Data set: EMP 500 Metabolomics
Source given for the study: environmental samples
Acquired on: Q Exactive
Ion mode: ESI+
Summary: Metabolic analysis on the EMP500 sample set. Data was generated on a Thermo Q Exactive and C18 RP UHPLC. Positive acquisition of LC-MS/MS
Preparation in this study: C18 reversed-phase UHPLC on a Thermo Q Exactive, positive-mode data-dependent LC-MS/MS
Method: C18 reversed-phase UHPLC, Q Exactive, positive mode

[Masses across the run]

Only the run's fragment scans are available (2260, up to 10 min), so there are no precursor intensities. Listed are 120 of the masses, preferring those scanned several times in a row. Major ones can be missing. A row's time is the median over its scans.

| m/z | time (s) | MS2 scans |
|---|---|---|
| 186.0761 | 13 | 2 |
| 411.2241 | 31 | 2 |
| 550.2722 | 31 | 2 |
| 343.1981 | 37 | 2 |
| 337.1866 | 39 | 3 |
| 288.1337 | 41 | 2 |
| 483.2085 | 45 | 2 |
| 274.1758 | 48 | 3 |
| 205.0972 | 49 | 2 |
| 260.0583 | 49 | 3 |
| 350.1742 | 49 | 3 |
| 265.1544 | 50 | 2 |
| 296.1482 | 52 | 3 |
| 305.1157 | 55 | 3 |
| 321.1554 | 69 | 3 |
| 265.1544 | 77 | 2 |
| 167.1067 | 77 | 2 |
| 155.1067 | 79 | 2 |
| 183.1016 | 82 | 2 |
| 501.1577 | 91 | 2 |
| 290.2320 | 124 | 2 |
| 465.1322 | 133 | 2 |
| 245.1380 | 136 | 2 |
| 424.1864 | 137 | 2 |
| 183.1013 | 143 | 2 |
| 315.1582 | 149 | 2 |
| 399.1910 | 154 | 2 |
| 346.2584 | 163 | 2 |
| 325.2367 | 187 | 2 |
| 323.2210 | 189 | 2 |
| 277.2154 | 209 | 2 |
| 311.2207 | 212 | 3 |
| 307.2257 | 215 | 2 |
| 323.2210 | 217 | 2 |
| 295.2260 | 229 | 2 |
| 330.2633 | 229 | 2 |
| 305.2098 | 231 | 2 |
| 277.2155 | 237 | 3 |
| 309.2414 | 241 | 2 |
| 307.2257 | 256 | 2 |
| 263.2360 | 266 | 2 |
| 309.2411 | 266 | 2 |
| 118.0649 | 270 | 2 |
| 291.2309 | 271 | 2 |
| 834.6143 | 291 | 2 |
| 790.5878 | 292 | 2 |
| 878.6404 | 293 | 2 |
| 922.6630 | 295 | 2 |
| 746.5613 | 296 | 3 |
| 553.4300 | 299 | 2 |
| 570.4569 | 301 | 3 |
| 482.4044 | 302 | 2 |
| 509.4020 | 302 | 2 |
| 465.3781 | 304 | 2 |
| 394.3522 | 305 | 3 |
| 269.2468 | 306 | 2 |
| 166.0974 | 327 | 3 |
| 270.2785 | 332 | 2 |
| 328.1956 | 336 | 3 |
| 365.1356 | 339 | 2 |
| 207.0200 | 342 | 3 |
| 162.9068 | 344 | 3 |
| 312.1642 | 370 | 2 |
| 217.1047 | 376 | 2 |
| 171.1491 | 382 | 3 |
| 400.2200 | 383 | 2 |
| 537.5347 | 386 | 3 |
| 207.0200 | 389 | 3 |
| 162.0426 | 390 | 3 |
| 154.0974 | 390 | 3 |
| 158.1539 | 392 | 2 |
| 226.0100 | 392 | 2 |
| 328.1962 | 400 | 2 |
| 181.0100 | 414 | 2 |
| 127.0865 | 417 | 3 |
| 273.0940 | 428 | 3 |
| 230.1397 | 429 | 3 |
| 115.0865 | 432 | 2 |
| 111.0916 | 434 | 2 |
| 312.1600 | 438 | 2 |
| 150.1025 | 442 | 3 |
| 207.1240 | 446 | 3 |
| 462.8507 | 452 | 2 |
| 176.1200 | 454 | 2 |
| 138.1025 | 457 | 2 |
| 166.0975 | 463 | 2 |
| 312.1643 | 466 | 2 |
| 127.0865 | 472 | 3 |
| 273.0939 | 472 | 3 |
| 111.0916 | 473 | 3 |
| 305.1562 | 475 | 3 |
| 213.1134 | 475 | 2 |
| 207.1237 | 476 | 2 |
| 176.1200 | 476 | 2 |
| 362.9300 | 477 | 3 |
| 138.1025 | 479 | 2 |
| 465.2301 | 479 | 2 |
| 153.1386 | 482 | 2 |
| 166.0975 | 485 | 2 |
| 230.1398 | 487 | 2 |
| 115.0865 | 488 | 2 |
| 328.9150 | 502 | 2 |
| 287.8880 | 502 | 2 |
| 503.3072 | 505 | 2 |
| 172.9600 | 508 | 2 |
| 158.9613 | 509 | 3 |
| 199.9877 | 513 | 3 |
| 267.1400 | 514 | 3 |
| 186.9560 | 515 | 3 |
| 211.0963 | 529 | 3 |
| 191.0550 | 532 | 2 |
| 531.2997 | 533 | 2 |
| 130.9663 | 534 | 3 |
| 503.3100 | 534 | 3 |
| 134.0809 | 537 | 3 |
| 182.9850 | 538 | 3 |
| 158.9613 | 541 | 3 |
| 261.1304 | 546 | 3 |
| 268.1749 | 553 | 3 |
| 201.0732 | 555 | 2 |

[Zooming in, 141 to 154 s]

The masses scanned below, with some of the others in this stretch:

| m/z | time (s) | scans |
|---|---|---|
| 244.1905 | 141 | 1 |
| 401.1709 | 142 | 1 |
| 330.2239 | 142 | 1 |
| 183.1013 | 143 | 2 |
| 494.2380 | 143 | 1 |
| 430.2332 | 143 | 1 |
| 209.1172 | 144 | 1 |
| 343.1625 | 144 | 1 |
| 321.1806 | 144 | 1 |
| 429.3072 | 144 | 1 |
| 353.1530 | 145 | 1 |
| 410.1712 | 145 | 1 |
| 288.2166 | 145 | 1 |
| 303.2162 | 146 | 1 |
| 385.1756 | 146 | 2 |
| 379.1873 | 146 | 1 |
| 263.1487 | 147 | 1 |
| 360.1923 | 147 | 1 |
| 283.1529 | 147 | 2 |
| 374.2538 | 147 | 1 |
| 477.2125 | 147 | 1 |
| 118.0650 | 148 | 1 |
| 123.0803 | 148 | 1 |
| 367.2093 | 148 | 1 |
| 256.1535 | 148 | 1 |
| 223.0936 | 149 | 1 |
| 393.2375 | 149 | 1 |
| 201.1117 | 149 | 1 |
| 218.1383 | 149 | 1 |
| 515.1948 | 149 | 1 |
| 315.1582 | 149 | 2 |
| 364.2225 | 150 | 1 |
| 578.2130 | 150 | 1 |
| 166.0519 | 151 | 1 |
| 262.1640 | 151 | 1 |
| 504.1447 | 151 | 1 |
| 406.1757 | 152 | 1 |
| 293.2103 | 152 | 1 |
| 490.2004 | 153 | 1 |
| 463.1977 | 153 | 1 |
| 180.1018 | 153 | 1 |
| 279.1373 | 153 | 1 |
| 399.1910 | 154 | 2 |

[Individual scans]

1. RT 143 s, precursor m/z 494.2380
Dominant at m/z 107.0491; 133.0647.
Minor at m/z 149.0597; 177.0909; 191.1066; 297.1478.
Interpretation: Neutral formula C25H32O9 ([M+NH4]+); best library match 1,7-bis(4-hydroxyphenyl)-5-[(2R,3R,4S,5S,6R)-3,4,5-trihydroxy-6-(hydroxymethyl)oxan-2-yl]oxyheptan-3-one, SMILES O=C(CCc1ccc(O)cc1)CC(CCc1ccc(O)cc1)OC1OC(CO)C(O)C(O)C1O. No standard was run, so an isomer is possible.
Peak assignments: 297.1478: C19H21O3+; 191.1066: C12H15O2+; 177.0909: C11H13O2+; 149.0597: C9H9O2+; 133.0647: C9H9O+; 107.0491: C7H7O+

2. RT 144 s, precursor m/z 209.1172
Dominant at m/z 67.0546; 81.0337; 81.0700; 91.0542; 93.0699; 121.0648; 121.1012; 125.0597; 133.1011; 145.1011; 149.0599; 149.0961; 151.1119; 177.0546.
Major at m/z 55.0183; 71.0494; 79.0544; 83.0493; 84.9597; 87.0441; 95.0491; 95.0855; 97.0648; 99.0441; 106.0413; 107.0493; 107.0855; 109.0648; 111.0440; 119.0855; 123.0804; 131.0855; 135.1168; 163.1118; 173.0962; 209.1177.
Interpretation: The ion is C12H17O3+. May be an in-source fragment. Confidence 0.99.
Peak assignments: 209.1177: C12H17O3+ (precursor); 173.0962: C12H13O+ (loss of 2 H2O); 163.1118: C11H15O+ (loss of CH2O2); 151.1119: C10H15O+ (loss of C2H2O2); 149.0961: C10H13O+ (loss of C2H4O2); 149.0599: C9H9O2+ (loss of C3H8O); 145.1011: C11H13+ (loss of CH2O2 + H2O); 135.1168: C10H15+ (loss of C2H2O3); 133.1011: C10H13+ (loss of C2H4O3); 131.0855: C10H11+ (loss of C2H6O3); 125.0597: C7H9O2+ (loss of C5H8O); 123.0804: C8H11O+ (loss of C4H6O2); 121.1012: C9H13+ (loss of C3H4O3); 121.0648: C8H9O+ (loss of C4H8O2); 119.0855: C9H11+ (loss of C3H6O3); 111.0440: C6H7O2+ (loss of C6H10O); 109.0648: C7H9O+; 107.0855: C8H11+; 107.0493: C7H7O+; 106.0413: C7H6O+•; 99.0441: C5H7O2+; 97.0648: C6H9O+; 95.0855: C7H11+; 95.0491: C6H7O+; 93.0699: C7H9+; 91.0542: C7H7+; 87.0441: C4H7O2+; 83.0493: C5H7O+; 81.0700: C6H9+; 81.0337: C5H5O+; 79.0544: C6H7+; 71.0494: C4H7O+; 67.0546: C5H7+; 55.0183: C3H3O+

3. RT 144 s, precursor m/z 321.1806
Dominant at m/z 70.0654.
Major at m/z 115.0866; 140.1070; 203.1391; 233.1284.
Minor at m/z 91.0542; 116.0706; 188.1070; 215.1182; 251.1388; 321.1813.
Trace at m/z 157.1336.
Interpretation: Level 4: C17H24N2O4 | [M+H]+.
Peak assignments: 321.1813: C17H25N2O4+ (precursor); 251.1388: C13H19N2O3+ (loss of C4H6O); 233.1284: C13H17N2O2+ (loss of C4H8O2); 215.1182: C13H15N2O+; 203.1391: C9H19N2O3+; 188.1070: C12H14NO+; 157.1336: C8H17N2O+; 140.1070: C8H14NO+; 116.0706: C5H10NO2+; 115.0866: C5H11N2O+; 91.0542: C7H7+; 70.0654: C4H8N+

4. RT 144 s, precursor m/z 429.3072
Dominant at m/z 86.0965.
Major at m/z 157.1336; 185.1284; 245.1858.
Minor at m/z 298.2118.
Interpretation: C21H41N4O5+; most likely C21H40N4O5 as [M+H]+. No structure assigned. Confidence 0.98.
Peak assignments: 298.2118: C15H28N3O3+; 245.1858: C12H25N2O3+; 185.1284: C9H17N2O2+; 157.1336: C8H17N2O+; 86.0965: C5H12N+

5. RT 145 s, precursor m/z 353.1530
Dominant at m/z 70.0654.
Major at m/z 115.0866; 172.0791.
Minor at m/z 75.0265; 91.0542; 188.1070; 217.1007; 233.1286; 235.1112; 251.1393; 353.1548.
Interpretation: Ranked ion formulas (unconfirmed): C17H25N2O4S+, score 0.64. If right, neutral C17H24N2O4S, [M+H]+. If C17H25N2O4S+: fragments: 251.1393 C13H19N2O3+, 235.1112 C9H19N2O3S+, 233.1286 C13H17N2O2+, 217.1007 C9H17N2O2S+, 188.1070 C12H14NO+, 172.0791 C8H14NOS+, 115.0866 C5H11N2O+, 91.0542 C7H7+, 75.0265 C3H7S+, 70.0654 C4H8N+. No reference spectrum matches.

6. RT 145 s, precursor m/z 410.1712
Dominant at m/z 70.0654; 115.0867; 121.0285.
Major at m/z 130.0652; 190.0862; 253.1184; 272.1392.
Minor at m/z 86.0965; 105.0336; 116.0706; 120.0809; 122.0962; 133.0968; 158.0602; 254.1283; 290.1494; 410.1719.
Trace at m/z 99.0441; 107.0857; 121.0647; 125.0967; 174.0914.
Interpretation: C22H24N3O5+; most likely C22H23N3O5 as [M+H]+. No structure assigned. Confidence 0.98.
Peak assignments: 410.1719: C22H24N3O5+ (precursor); 290.1494: C15H20N3O3+; 272.1392: C15H18N3O2+; 254.1283: C15H16N3O+; 253.1184: C12H17N2O4+; 190.0862: C11H12NO2+; 174.0914: C11H12NO+; 158.0602: C10H8NO+; 133.0968: C5H13N2O2+; 130.0652: C9H8N+; 125.0967: C8H13O+; 122.0962: C8H12N+; 121.0647: C8H9O+; 121.0285: C7H5O2+; 120.0809: C8H10N+; 116.0706: C5H10NO2+; 115.0867: C5H11N2O+; 107.0857: C8H11+; 105.0336: C7H5O+; 99.0441: C5H7O2+; 86.0965: C5H12N+; 70.0654: C4H8N+

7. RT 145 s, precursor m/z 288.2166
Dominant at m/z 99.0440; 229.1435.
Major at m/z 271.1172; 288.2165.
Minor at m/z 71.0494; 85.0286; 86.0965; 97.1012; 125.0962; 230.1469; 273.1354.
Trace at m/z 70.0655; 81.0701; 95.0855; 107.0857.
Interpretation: The ion is C15H30NO4+. Confidence 0.95.
Peak assignments: 288.2165: C15H30NO4+ (precursor); 229.1435: C12H21O4+ (loss of C3H9N); 125.0962: C8H13O+; 107.0857: C8H11+; 99.0440: C5H7O2+; 97.1012: C7H13+; 95.0855: C7H11+; 86.0965: C5H12N+; 85.0286: C4H5O2+; 81.0701: C6H9+; 71.0494: C4H7O+; 70.0655: C4H8N+

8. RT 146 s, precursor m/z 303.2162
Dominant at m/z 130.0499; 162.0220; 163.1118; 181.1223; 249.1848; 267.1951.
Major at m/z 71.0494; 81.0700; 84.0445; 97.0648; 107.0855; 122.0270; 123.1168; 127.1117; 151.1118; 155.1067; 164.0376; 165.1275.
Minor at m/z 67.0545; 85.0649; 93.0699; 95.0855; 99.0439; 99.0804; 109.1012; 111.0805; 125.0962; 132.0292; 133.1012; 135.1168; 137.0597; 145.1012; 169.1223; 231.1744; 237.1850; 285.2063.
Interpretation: C16H31O5+; most likely C16H30O5 as [M+H]+. No structure assigned. Confidence 0.92.
Peak assignments: 285.2063: C16H29O4+ (loss of H2O); 267.1951: C16H27O3+ (loss of 2 H2O); 249.1848: C16H25O2+ (loss of 3 H2O); 237.1850: C15H25O2+; 231.1744: C16H23O+; 169.1223: C10H17O2+; 165.1275: C11H17O+; 163.1118: C11H15O+; 155.1067: C9H15O2+; 151.1118: C10H15O+; 145.1012: C11H13+; 137.0597: C8H9O2+; 135.1168: C10H15+; 133.1012: C10H13+; 127.1117: C8H15O+; 125.0962: C8H13O+; 123.1168: C9H15+; 111.0805: C7H11O+; 109.1012: C8H13+; 107.0855: C8H11+; 99.0804: C6H11O+; 99.0439: C5H7O2+; 97.0648: C6H9O+; 95.0855: C7H11+; 93.0699: C7H9+; 85.0649: C5H9O+; 81.0700: C6H9+; 71.0494: C4H7O+; 67.0545: C5H7+

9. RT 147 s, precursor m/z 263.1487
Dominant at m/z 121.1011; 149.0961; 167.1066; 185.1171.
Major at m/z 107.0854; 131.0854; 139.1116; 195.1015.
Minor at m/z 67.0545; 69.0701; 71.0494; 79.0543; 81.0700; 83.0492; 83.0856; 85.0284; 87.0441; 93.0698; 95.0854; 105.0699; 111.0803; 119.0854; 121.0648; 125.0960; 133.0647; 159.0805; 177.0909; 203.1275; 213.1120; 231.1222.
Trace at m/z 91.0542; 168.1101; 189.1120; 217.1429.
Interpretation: C12H23O6+; most likely C12H22O6 as [M+H]+. No structure assigned. Confidence 0.99.
Peak assignments: 231.1222: C11H19O5+ (loss of CH4O); 217.1429: C11H21O4+ (loss of CH2O2); 213.1120: C11H17O4+; 203.1275: C10H19O4+ (loss of C2H4O2); 195.1015: C11H15O3+; 189.1120: C9H17O4+ (loss of C3H6O2); 185.1171: C10H17O3+ (loss of C2H6O3); 177.0909: C11H13O2+; 167.1066: C10H15O2+; 159.0805: C11H11O+; 149.0961: C10H13O+; 139.1116: C9H15O+; 133.0647: C9H9O+; 131.0854: C10H11+; 125.0960: C8H13O+; 121.1011: C9H13+; 121.0648: C8H9O+; 119.0854: C9H11+; 111.0803: C7H11O+; 107.0854: C8H11+; 105.0699: C8H9+; 95.0854: C7H11+; 93.0698: C7H9+; 91.0542: C7H7+; 87.0441: C4H7O2+; 85.0284: C4H5O2+; 83.0856: C6H11+; 83.0492: C5H7O+; 81.0700: C6H9+; 79.0543: C6H7+; 71.0494: C4H7O+; 69.0701: C5H9+; 67.0545: C5H7+

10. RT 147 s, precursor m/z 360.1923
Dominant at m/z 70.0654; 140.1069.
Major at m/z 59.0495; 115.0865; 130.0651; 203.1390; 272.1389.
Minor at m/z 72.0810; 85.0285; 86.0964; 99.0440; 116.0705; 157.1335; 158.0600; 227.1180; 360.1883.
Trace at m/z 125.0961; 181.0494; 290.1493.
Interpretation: Ion formula probably C19H26N3O4+. Confidence 0.57.
Peak assignments: 360.1883: C19H26N3O4+ (precursor); 290.1493: C15H20N3O3+ (loss of C4H6O); 272.1389: C15H18N3O2+ (loss of C4H8O2); 227.1180: C14H15N2O+; 203.1390: C9H19N2O3+; 181.0494: C9H9O4+; 158.0600: C10H8NO+; 157.1335: C8H17N2O+; 140.1069: C8H14NO+; 130.0651: C9H8N+; 125.0961: C8H13O+; 116.0705: C5H10NO2+; 115.0865: C5H11N2O+; 99.0440: C5H7O2+; 86.0964: C5H12N+; 85.0285: C4H5O2+; 72.0810: C4H10N+; 70.0654: C4H8N+; 59.0495: C3H7O+

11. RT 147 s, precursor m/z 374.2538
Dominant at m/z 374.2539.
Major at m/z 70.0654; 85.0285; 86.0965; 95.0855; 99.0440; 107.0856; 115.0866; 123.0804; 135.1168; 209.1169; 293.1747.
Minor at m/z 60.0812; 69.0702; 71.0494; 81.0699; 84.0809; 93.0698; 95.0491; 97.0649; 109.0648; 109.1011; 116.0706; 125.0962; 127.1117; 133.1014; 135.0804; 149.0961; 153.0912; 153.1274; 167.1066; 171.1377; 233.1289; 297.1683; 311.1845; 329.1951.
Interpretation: Level 3: CAR 12:1;O2 | C19H35NO6 | [M+H]+. The places of the oxygens and of any double bond are not determined.
Peak assignments: 374.2539: C19H36NO6+ (precursor); 329.1951: C17H29O6+ (loss of C2H7N); 311.1845: C17H27O5+; 297.1683: C16H25O5+; 293.1747: C17H25O4+; 171.1377: C10H19O2+; 167.1066: C10H15O2+; 153.1274: C10H17O+; 153.0912: C9H13O2+; 149.0961: C10H13O+; 135.1168: C10H15+; 135.0804: C9H11O+; 133.1014: C10H13+; 127.1117: C8H15O+; 125.0962: C8H13O+; 123.0804: C8H11O+; 116.0706: C5H10NO2+; 109.1011: C8H13+; 109.0648: C7H9O+; 107.0856: C8H11+; 99.0440: C5H7O2+; 97.0649: C6H9O+; 95.0855: C7H11+; 95.0491: C6H7O+; 93.0698: C7H9+; 86.0965: C5H12N+; 85.0285: C4H5O2+; 84.0809: C5H10N+; 81.0699: C6H9+; 71.0494: C4H7O+; 70.0654: C4H8N+; 69.0702: C5H9+; 60.0812: C3H10N+

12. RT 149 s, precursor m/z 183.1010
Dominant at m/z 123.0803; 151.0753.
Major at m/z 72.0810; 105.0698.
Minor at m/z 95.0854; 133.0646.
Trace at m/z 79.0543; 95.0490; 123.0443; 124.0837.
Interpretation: The ion is C10H15O3+. Confidence 1.00.
Peak assignments: 151.0753: C9H11O2+ (loss of CH4O); 133.0646: C9H9O+; 123.0803: C8H11O+ (loss of C2H4O2); 123.0443: C7H7O2+ (loss of C3H8O); 105.0698: C8H9+ (loss of C2H6O3); 95.0854: C7H11+ (loss of C3H4O3); 95.0490: C6H7O+ (loss of C4H8O2); 79.0543: C6H7+

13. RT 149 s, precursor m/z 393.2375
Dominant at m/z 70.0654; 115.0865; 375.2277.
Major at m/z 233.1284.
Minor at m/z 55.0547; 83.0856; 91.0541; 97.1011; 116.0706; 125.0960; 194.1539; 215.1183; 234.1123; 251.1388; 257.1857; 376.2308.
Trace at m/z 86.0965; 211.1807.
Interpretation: C21H33N2O5+; most likely C21H32N2O5 as [M+H]+. No structure assigned. Confidence 0.97.
Peak assignments: 375.2277: C21H31N2O4+ (loss of H2O); 257.1857: C13H25N2O3+; 251.1388: C13H19N2O3+; 234.1123: C13H16NO3+; 233.1284: C13H17N2O2+; 215.1183: C13H15N2O+; 211.1807: C12H23N2O+; 194.1539: C12H20NO+; 125.0960: C8H13O+; 116.0706: C5H10NO2+; 115.0865: C5H11N2O+; 97.1011: C7H13+; 91.0541: C7H7+; 86.0965: C5H12N+; 83.0856: C6H11+; 70.0654: C4H8N+; 55.0547: C4H7+

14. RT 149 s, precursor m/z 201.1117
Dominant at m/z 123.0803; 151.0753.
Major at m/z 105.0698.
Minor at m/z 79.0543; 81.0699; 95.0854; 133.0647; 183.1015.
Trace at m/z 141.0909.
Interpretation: The ion is C10H17O4+. Confidence 1.00.
Peak assignments: 183.1015: C10H15O3+ (loss of H2O); 151.0753: C9H11O2+; 141.0909: C8H13O2+ (loss of C2H4O2); 133.0647: C9H9O+; 123.0803: C8H11O+ (loss of C2H6O3); 105.0698: C8H9+; 95.0854: C7H11+; 81.0699: C6H9+; 79.0543: C6H7+

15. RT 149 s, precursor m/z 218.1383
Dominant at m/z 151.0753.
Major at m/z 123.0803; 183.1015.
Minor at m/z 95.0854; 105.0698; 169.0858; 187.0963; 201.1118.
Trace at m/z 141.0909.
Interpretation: The ion is C10H20NO4+. Confidence 1.00.
Peak assignments: 201.1118: C10H17O4+ (loss of NH3); 187.0963: C9H15O4+ (loss of CH5N); 183.1015: C10H15O3+ (loss of H2O + NH3); 169.0858: C9H13O3+; 151.0753: C9H11O2+; 141.0909: C8H13O2+ (loss of C2H7NO2); 123.0803: C8H11O+; 105.0698: C8H9+; 95.0854: C7H11+

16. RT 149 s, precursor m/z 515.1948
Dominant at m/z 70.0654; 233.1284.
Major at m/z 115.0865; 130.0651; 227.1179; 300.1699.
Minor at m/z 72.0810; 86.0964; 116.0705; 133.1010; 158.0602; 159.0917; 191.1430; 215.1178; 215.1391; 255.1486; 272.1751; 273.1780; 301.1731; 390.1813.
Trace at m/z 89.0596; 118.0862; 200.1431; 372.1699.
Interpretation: Small ions: 159.0917 C10H11N2+, 133.1010 C10H13+, 130.0651 C9H8N+, 116.0705 C5H10NO2+, 115.0865 C5H11N2O+, 86.0964 C5H12N+, 72.0810 C4H10N+, 70.0654 C4H8N+. Formula: undetermined. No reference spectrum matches.

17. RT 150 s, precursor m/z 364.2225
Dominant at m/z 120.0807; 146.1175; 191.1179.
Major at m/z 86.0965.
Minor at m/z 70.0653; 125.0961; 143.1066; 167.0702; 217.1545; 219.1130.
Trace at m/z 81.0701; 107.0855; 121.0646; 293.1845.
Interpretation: C19H30N3O4+; most likely C19H29N3O4 as [M+H]+. No structure assigned. Confidence 0.95.
Peak assignments: 293.1845: C16H25N2O3+ (loss of C3H5NO); 219.1130: C12H15N2O2+; 217.1545: C10H21N2O3+; 191.1179: C11H15N2O+; 167.0702: C9H11O3+; 146.1175: C7H16NO2+; 143.1066: C8H15O2+; 125.0961: C8H13O+; 121.0646: C8H9O+; 120.0807: C8H10N+; 107.0855: C8H11+; 86.0965: C5H12N+; 81.0701: C6H9+; 70.0653: C4H8N+
Ranked candidates for C19H29N3O4 [M+H]+: COC(=O)C(CC(C)C)NC(=O)C(Cc1ccccc1)NC(=O)C(C)N (in silico) (0.14); something else (0.86)

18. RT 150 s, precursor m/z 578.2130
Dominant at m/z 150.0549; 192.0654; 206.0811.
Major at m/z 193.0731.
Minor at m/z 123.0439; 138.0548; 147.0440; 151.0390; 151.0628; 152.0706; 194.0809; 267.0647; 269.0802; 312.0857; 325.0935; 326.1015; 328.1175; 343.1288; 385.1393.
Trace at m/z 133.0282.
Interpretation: [M+H]+ of C30H31N3O9; a weak lead is CC(=O)NCCc1ccc2c(c1)OC(c1ccc3c(c1)OC(NC(C)=O)C(c1ccc(O)c(O)c1)O3)C(NC(C)=O)O2 or something close to it. Confidence 0.51.
Peak assignments: 385.1393: C20H21N2O6+; 343.1288: C18H19N2O5+; 328.1175: C18H18NO5+; 326.1015: C18H16NO5+; 325.0935: C15H17O8+; 312.0857: C17H14NO5+; 269.0802: C16H13O4+; 267.0647: C16H11O4+; 206.0811: C11H12NO3+; 194.0809: C10H12NO3+; 193.0731: C10H11NO3+•; 192.0654: C10H10NO3+; 152.0706: C8H10NO2+; 151.0628: C8H9NO2+•; 151.0390: C8H7O3+; 150.0549: C8H8NO2+; 147.0440: C9H7O2+; 138.0548: C7H8NO2+; 133.0282: C8H5O2+; 123.0439: C7H7O2+
Ranked candidates for C30H31N3O9 [M+H]+: CC(=O)NCCc1ccc2c(c1)OC(NC(C)=O)C(c1ccc3c(c1)OC(NC(C)=O)C(c1ccc(O)c(O)c1)O3)O2 (0.11); CC(=O)NCCc1ccc2c(c1)OC(c1ccc3c(c1)OC(NC(C)=O)C(c1ccc(O)c(O)c1)O3)C(NC(C)=O)O2 (0.11); CC(=O)NCCc1ccc2c(c1)OC(c1ccc3c(c1)OC(c1ccc(O)c(O)c1)C(NC(C)=O)O3)C(NC(C)=O)O2 (0.11); CC(=O)NCCc1ccc2c(c1)OC(NC(C)=O)C(c1ccc3c(c1)OC(c1ccc(O)c(O)c1)C(NC(C)=O)O3)O2 (0.10); something else (0.57)

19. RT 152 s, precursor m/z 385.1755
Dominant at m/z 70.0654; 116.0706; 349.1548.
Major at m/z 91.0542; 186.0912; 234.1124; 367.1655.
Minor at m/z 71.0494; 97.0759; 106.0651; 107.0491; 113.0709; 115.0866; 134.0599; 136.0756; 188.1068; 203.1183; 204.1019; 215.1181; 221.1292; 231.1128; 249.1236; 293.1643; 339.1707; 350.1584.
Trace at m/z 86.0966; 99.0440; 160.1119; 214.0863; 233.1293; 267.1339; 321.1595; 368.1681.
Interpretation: C21H25N2O5+; most likely C21H24N2O5 as [M+H]+. No structure assigned. Confidence 0.83.
Peak assignments: 367.1655: C21H23N2O4+ (loss of H2O); 349.1548: C21H21N2O3+ (loss of 2 H2O); 339.1707: C20H23N2O3+ (loss of CH2O2); 321.1595: C20H21N2O2+ (loss of CH2O2 + H2O); 293.1643: C19H21N2O+ (loss of C2H4O4); 267.1339: C13H19N2O4+; 249.1236: C13H17N2O3+; 234.1124: C13H16NO3+; 233.1293: C13H17N2O2+; 231.1128: C13H15N2O2+; 221.1292: C12H17N2O2+; 215.1181: C13H15N2O+; 214.0863: C13H12NO2+; 204.1019: C12H14NO2+; 203.1183: C12H15N2O+; 188.1068: C12H14NO+; 186.0912: C12H12NO+; 160.1119: C11H14N+; 136.0756: C8H10NO+; 134.0599: C8H8NO+; 116.0706: C5H10NO2+; 115.0866: C5H11N2O+; 113.0709: C5H9N2O+; 107.0491: C7H7O+; 106.0651: C7H8N+; 99.0440: C5H7O2+; 97.0759: C5H9N2+; 91.0542: C7H7+; 86.0966: C5H12N+; 71.0494: C4H7O+; 70.0654: C4H8N+

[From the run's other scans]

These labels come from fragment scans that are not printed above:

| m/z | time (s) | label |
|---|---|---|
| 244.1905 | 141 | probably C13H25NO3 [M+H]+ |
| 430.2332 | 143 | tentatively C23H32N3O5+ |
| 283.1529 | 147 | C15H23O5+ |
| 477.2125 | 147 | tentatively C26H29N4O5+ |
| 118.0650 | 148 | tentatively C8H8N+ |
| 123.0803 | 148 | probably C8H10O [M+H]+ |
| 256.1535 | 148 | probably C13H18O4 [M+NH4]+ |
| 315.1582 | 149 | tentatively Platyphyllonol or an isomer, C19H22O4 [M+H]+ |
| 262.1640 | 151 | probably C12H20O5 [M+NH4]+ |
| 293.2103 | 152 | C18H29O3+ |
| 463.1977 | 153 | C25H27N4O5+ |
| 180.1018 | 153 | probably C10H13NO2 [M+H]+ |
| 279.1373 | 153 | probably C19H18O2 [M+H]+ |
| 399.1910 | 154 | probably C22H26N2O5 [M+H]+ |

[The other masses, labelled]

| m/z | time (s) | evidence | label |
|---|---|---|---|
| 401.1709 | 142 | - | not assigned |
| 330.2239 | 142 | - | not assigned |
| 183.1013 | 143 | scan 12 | C10H15O3+ |
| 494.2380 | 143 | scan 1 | putatively 1,7-bis(4-hydroxyphenyl)-5-[(2R,3R,4S,5S,6R)-3,4,5-trihydroxy-6-(hydroxymethyl)oxan-2-yl]oxyheptan-3-one or an isomer, C25H32O9 [M+NH4]+ |
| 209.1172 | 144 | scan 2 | C12H17O3+ |
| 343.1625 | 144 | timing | probably [M+Na]+ of the molecule that gives 321.1806 (C17H24N2O4) |
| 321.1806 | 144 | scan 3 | probably C17H24N2O4 [M+H]+ |
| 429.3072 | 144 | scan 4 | probably C21H40N4O5 [M+H]+ |
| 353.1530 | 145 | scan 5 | not assigned |
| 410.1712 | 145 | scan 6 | probably C22H23N3O5 [M+H]+ |
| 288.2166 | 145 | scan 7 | C15H30NO4+ |
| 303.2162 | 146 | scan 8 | probably C16H30O5 [M+H]+ |
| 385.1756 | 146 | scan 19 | probably C21H24N2O5 [M+H]+ |
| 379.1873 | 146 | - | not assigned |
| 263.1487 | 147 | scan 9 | probably C12H22O6 [M+H]+ |
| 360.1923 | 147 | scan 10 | tentatively C19H26N3O4+ |
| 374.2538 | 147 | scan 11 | CAR 12:1;O2, C19H35NO6 [M+H]+ |
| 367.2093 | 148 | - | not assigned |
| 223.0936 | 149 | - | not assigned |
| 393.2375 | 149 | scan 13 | probably C21H32N2O5 [M+H]+ |
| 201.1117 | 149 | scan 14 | C10H17O4+ |
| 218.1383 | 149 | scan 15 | C10H20NO4+ |
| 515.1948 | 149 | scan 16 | not assigned |
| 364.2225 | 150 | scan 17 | probably C19H29N3O4 [M+H]+ |
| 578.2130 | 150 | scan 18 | tentatively CC(=O)NCCc1ccc2c(c1)OC(c1ccc3c(c1)OC(NC(C)=O)C(c1ccc(O)c(O)c1)O3)C(NC(C)=O)O2 or an isomer, C30H31N3O9 [M+H]+ |
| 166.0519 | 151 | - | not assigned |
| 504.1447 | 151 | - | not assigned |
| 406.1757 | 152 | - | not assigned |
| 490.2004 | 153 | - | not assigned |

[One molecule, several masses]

- At 144 s, 2 masses probably come from one molecule, C17H24N2O4: 321.1806 [M+H]+ and 343.1625 [M+Na]+.